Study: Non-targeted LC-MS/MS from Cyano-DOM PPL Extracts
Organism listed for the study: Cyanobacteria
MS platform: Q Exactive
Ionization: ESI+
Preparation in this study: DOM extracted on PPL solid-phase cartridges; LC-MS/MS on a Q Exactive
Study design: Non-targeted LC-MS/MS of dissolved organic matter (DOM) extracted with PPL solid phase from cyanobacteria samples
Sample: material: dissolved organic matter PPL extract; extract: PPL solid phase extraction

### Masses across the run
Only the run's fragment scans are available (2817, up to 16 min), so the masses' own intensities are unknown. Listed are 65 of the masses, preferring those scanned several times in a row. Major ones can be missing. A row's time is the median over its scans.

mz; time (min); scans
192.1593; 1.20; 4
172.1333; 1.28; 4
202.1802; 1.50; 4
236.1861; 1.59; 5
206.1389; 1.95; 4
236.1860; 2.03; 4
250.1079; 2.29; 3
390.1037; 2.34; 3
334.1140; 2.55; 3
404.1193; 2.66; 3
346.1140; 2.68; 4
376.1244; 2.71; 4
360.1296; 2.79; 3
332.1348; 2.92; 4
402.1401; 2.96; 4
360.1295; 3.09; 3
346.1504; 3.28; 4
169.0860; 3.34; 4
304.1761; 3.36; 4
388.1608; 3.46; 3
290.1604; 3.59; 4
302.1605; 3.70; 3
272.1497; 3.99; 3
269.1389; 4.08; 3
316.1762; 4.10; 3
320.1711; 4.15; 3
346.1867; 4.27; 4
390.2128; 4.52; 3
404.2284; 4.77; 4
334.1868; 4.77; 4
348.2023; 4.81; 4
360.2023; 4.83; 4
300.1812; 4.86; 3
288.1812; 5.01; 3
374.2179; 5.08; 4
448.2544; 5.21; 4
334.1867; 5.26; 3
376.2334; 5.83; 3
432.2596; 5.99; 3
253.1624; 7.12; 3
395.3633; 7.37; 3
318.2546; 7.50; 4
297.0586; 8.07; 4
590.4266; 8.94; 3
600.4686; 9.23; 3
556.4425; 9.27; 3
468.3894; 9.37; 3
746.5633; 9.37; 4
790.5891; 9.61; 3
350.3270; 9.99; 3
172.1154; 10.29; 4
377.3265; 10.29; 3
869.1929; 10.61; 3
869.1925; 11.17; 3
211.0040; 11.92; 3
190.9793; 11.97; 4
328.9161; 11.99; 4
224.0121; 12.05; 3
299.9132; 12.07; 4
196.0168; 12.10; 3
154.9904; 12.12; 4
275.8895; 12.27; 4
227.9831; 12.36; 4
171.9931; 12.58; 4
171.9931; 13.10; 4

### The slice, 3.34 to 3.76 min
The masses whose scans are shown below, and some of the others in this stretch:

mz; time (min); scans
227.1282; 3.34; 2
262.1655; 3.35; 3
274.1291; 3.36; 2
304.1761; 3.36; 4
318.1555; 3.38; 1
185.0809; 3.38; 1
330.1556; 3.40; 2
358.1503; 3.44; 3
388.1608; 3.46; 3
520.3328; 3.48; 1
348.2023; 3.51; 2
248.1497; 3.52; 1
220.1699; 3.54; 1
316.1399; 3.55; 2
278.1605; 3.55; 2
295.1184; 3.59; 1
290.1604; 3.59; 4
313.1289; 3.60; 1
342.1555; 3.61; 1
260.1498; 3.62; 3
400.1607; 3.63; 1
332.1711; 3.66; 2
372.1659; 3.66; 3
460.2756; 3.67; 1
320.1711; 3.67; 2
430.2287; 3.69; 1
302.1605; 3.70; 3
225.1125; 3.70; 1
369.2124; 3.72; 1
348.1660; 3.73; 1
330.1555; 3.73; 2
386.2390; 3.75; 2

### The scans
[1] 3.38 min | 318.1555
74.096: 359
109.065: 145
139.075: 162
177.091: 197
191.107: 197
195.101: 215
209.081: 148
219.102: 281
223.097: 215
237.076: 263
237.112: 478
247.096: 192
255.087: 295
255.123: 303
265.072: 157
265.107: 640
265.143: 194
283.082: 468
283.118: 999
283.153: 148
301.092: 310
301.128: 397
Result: Composition C14H24NO7+; not identified further. Estimated probability 1.00.
Peak assignments: 109.065 C7H9O+ | 139.075 C8H11O2+ | 177.091 C11H13O2+ | 191.107 C12H15O2+ | 195.101 C11H15O3+ | 209.081 C11H13O4+ | 219.102 C13H15O3+ | 223.097 C12H15O4+ | 237.076 C12H13O5+ | 237.112 C13H17O4+ | 247.096 C14H15O4+ | 255.087 C12H15O6+ | 255.123 C13H19O5+ (loss of CH5NO2) | 265.107 C14H17O5+ (loss of 2 H2O + NH3) | 283.118 C14H19O6+ (loss of H2O + NH3) | 301.128 C14H21O7+ (loss of NH3)

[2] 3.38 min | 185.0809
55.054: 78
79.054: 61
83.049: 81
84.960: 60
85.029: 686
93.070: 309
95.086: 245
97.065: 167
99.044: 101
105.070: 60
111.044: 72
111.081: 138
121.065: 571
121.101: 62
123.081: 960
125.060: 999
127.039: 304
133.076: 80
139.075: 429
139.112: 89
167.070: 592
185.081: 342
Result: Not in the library, but it fragments like Hydroxyphenyllactic acid (O=C(O)C(O)Cc1ccc(O)cc1) offset by +2.0157 = +H2. Formula C9H12O4, [M+H]+. The link is tentative.
Peak assignments: 79.054 C6H7+ | 85.029 C4H5O2+ | 93.070 C7H9+ (loss of C2H4O4) | 95.086 C7H11+ (loss of C2H2O4) | 97.065 C6H9O+ (loss of C3H4O3) | 111.081 C7H11O+ (loss of C2H2O3) | 121.065 C8H9O+ (loss of CH2O2 + H2O) | 123.081 C8H11O+ (loss of CH2O3) | 125.060 C7H9O2+ (loss of C2H4O2) | 139.075 C8H11O2+ (loss of CH2O2) | 167.070 C9H11O3+ (loss of H2O) | 185.081 precursor

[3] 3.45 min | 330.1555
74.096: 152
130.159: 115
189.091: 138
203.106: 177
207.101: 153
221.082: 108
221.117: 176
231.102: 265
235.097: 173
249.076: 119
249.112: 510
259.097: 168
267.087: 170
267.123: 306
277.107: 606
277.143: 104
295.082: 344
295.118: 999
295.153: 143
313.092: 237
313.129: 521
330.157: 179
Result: C15H24NO7+; most likely C15H20O7 as [M+NH4]+. No structure assigned. Estimated probability 0.98.
Peak assignments: 189.091 C12H13O2+ | 203.106 C13H15O2+ | 207.101 C12H15O3+ | 221.082 C12H13O4+ | 221.117 C13H17O3+ | 231.102 C14H15O3+ | 235.097 C13H15O4+ | 249.076 C13H13O5+ | 249.112 C14H17O4+ | 259.097 C15H15O4+ | 267.087 C13H15O6+ | 267.123 C14H19O5+ (loss of CH5NO2) | 277.107 C15H17O5+ (loss of 2 H2O + NH3) | 295.118 C15H19O6+ (loss of H2O + NH3) | 313.129 C15H21O7+ (loss of NH3) | 330.157 precursor

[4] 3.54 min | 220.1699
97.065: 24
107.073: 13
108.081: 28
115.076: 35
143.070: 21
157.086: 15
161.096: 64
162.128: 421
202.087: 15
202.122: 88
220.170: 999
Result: C14H22NO+; most likely C14H21NO as [M+H]+. No structure assigned. Estimated probability 0.95.
Candidates for C14H21NO [M+H]+, with the chance of each: CC(=O)CC(C)NC(C)Cc1ccccc1, p=0.18 | not listed, p=0.82
Peak assignments: 97.065 C6H9O+ | 108.081 C7H10N+ | 161.096 C11H13O+ (loss of C3H9N) | 162.128 C11H16N+ (loss of C3H6O) | 220.170 precursor

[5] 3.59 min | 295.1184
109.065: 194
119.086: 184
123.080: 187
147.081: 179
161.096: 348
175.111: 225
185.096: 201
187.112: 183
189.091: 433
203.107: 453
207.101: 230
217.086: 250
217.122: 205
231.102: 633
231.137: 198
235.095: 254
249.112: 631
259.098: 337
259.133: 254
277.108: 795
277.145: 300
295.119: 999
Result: Composition C15H19O6+; not identified further. Estimated probability 0.99.
Peak assignments: 109.065 C7H9O+ | 119.086 C9H11+ | 123.080 C8H11O+ | 147.081 C10H11O+ | 161.096 C11H13O+ | 175.111 C12H15O+ | 185.096 C13H13O+ | 187.112 C13H15O+ | 189.091 C12H13O2+ | 203.107 C13H15O2+ (loss of C2H4O4) | 207.101 C12H15O3+ (loss of C3H4O3) | 217.086 C13H13O3+ (loss of C2H6O3) | 217.122 C14H17O2+ (loss of CH2O4) | 231.102 C14H15O3+ (loss of CH2O2 + H2O) | 249.112 C14H17O4+ (loss of CH2O2) | 259.098 C15H15O4+ (loss of 2 H2O) | 277.108 C15H17O5+ (loss of H2O) | 295.119 precursor

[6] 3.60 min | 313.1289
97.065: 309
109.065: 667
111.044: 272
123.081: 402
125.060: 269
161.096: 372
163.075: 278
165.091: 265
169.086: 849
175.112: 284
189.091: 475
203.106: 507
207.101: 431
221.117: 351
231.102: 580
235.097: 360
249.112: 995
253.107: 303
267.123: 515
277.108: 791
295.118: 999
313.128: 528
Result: Composition C15H21O7+; not identified further. Estimated probability 0.98.
Peak assignments: 97.065 C6H9O+ | 109.065 C7H9O+ | 111.044 C6H7O2+ | 123.081 C8H11O+ | 125.060 C7H9O2+ | 161.096 C11H13O+ | 163.075 C10H11O2+ | 165.091 C10H13O2+ | 169.086 C9H13O3+ | 175.112 C12H15O+ | 189.091 C12H13O2+ | 203.106 C13H15O2+ | 207.101 C12H15O3+ | 221.117 C13H17O3+ (loss of C2H4O4) | 231.102 C14H15O3+ | 235.097 C13H15O4+ (loss of C2H6O3) | 249.112 C14H17O4+ (loss of CH2O2 + H2O) | 253.107 C13H17O5+ (loss of C2H4O2) | 267.123 C14H19O5+ (loss of CH2O2) | 277.108 C15H17O5+ (loss of 2 H2O) | 295.118 C15H19O6+ (loss of H2O) | 313.128 precursor

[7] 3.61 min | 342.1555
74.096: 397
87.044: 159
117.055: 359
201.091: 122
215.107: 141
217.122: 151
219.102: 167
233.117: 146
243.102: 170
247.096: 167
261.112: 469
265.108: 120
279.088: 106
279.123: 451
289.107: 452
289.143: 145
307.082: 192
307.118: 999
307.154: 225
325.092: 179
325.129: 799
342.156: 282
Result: Composition C16H24NO7+; not identified further. Estimated probability 1.00.
Peak assignments: 87.044 C4H7O2+ | 117.055 C5H9O3+ | 201.091 C13H13O2+ | 215.107 C14H15O2+ | 217.122 C14H17O2+ | 219.102 C13H15O3+ | 233.117 C14H17O3+ | 243.102 C15H15O3+ | 247.096 C14H15O4+ | 261.112 C15H17O4+ | 265.108 C14H17O5+ (loss of C2H7NO2) | 279.088 C14H15O6+ | 279.123 C15H19O5+ (loss of CH5NO2) | 289.107 C16H17O5+ (loss of 2 H2O + NH3) | 307.118 C16H19O6+ (loss of H2O + NH3) | 325.129 C16H21O7+ (loss of NH3) | 342.156 precursor

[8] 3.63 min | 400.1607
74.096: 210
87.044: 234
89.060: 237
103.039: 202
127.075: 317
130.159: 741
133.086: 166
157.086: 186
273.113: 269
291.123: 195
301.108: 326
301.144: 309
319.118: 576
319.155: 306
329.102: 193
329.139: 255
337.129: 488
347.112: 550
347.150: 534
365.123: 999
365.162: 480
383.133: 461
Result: Composition C18H26NO9+; not identified further. Estimated probability 1.00.
Peak assignments: 87.044 C4H7O2+ | 89.060 C4H9O2+ | 103.039 C4H7O3+ | 127.075 C7H11O2+ | 133.086 C6H13O3+ | 157.086 C8H13O3+ | 273.113 C16H17O4+ | 291.123 C16H19O5+ | 301.108 C17H17O5+ | 319.118 C17H19O6+ | 329.102 C18H17O6+ | 337.129 C17H21O7+ (loss of CH5NO2) | 347.112 C18H19O7+ (loss of 2 H2O + NH3) | 365.123 C18H21O8+ (loss of H2O + NH3) | 383.133 C18H23O9+ (loss of NH3)

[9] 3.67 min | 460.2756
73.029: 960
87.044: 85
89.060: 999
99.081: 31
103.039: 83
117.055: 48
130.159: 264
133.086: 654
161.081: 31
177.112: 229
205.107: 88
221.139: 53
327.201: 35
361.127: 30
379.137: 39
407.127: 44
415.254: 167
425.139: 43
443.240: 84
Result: Composition C19H42NO11+; not identified further. Estimated probability 0.99.
Peak assignments: 73.029 C3H5O2+ | 87.044 C4H7O2+ | 89.060 C4H9O2+ | 103.039 C4H7O3+ | 117.055 C5H9O3+ | 133.086 C6H13O3+ | 177.112 C8H17O4+ | 205.107 C9H17O5+ | 221.139 C10H21O5+ | 415.254 C18H39O10+ (loss of CH3NO)

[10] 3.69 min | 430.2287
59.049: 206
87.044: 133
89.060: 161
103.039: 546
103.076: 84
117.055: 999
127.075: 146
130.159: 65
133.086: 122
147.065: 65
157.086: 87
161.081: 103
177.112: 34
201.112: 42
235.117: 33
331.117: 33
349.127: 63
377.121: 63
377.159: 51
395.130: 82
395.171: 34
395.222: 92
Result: C17H36NO11+; most likely C17H32O11 as [M+NH4]+. No structure assigned. Estimated probability 0.95. Likely class: Carboxylic acids and derivatives.
Candidates for C17H32O11 [M+NH4]+, with the chance of each: COC(=O)COCCOCCOCCOCCOCCOCCOCC(=O)O, p=0.44 | not listed, p=0.56
Peak assignments: 59.049 C3H7O+ | 87.044 C4H7O2+ | 89.060 C4H9O2+ | 103.039 C4H7O3+ | 103.076 C5H11O2+ | 117.055 C5H9O3+ | 127.075 C7H11O2+ | 133.086 C6H13O3+ | 147.065 C6H11O4+ | 157.086 C8H13O3+ | 161.081 C7H13O4+ | 201.112 C10H17O4+

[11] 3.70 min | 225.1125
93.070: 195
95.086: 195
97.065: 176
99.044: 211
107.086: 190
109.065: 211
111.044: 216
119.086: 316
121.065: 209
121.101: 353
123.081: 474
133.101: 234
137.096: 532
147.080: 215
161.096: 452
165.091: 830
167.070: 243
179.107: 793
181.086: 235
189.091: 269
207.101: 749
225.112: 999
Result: Composition C12H17O4+; not identified further. Estimated probability 1.00.
Peak assignments: 93.070 C7H9+ | 95.086 C7H11+ | 97.065 C6H9O+ | 99.044 C5H7O2+ | 107.086 C8H11+ | 109.065 C7H9O+ | 111.044 C6H7O2+ | 119.086 C9H11+ | 121.065 C8H9O+ | 121.101 C9H13+ | 123.081 C8H11O+ | 133.101 C10H13+ (loss of C2H4O4) | 137.096 C9H13O+ (loss of C3H4O3) | 147.080 C10H11O+ (loss of C2H6O3) | 161.096 C11H13O+ (loss of CH2O2 + H2O) | 165.091 C10H13O2+ (loss of C2H4O2) | 167.070 C9H11O3+ (loss of C3H6O) | 179.107 C11H15O2+ (loss of CH2O2) | 181.086 C10H13O3+ (loss of C2H4O) | 189.091 C12H13O2+ (loss of 2 H2O) | 207.101 C12H15O3+ (loss of H2O) | 225.112 precursor

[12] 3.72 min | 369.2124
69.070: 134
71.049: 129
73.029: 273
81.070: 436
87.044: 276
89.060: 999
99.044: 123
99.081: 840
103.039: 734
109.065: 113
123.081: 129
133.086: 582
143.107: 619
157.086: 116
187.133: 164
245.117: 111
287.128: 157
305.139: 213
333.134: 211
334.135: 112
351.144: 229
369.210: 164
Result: C16H33O9+; most likely C16H32O9 as [M+H]+. No structure assigned. Estimated probability 0.92.
Peak assignments: 69.070 C5H9+ | 71.049 C4H7O+ | 73.029 C3H5O2+ | 81.070 C6H9+ | 87.044 C4H7O2+ | 89.060 C4H9O2+ | 99.044 C5H7O2+ | 99.081 C6H11O+ | 103.039 C4H7O3+ | 109.065 C7H9O+ | 123.081 C8H11O+ | 133.086 C6H13O3+ | 143.107 C8H15O2+ | 157.086 C8H13O3+ | 187.133 C10H19O3+ | 369.210 precursor

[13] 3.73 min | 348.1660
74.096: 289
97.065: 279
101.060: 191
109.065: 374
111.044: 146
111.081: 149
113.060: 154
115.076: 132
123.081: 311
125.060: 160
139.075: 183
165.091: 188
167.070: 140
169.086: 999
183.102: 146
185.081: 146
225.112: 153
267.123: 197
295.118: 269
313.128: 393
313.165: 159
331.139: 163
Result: Composition C15H26NO8+; not identified further. Estimated probability 0.99.
Peak assignments: 97.065 C6H9O+ | 101.060 C5H9O2+ | 109.065 C7H9O+ | 111.044 C6H7O2+ | 111.081 C7H11O+ | 113.060 C6H9O2+ | 115.076 C6H11O2+ | 123.081 C8H11O+ | 125.060 C7H9O2+ | 139.075 C8H11O2+ | 165.091 C10H13O2+ | 167.070 C9H11O3+ | 169.086 C9H13O3+ | 183.102 C10H15O3+ | 185.081 C9H13O4+ | 225.112 C12H17O4+ | 267.123 C14H19O5+ | 295.118 C15H19O6+ (loss of 2 H2O + NH3) | 313.128 C15H21O7+ (loss of H2O + NH3) | 331.139 C15H23O8+ (loss of NH3)

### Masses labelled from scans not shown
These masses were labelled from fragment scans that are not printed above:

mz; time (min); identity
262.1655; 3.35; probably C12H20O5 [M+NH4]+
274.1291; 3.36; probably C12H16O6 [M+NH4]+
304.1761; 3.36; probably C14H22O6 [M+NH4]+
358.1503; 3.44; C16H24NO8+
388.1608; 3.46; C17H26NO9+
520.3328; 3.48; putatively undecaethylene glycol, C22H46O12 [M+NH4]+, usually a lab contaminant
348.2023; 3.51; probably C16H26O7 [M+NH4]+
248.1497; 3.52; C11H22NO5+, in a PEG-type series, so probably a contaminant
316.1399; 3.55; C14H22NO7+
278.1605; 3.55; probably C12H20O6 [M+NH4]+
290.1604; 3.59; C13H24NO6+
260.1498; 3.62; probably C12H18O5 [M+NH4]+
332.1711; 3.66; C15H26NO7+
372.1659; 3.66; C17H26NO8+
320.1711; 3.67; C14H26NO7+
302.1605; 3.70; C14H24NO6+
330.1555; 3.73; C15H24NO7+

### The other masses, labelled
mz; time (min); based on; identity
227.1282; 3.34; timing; probably [M+H-H2O]+ of the molecule that gives 262.1655 (C12H20O5)
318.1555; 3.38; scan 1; C14H24NO7+
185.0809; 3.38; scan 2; probably C9H12O4 [M+H]+
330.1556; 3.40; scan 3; probably C15H20O7 [M+NH4]+
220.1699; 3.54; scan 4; probably C14H21NO [M+H]+
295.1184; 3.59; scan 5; C15H19O6+
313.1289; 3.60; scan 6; C15H21O7+
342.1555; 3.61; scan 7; C16H24NO7+
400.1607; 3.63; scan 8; C18H26NO9+
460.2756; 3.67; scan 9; C19H42NO11+, in a PEG-type series, so probably a contaminant
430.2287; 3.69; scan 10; probably C17H32O11 [M+NH4]+
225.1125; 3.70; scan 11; C12H17O4+
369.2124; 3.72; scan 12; probably C16H32O9 [M+H]+
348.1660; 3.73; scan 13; C15H26NO8+
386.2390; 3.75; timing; probably [M+NH4]+ of the molecule that gives 369.2124 (C16H32O9)

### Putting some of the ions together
- At 3.35 min, 2 masses probably come from one molecule, C12H20O5: 262.1655 [M+NH4]+ and 227.1282 [M+H-H2O]+.
- At 3.72 min, 2 masses probably come from one molecule, C16H32O9: 369.2124 [M+H]+ and 386.2390 [M+NH4]+.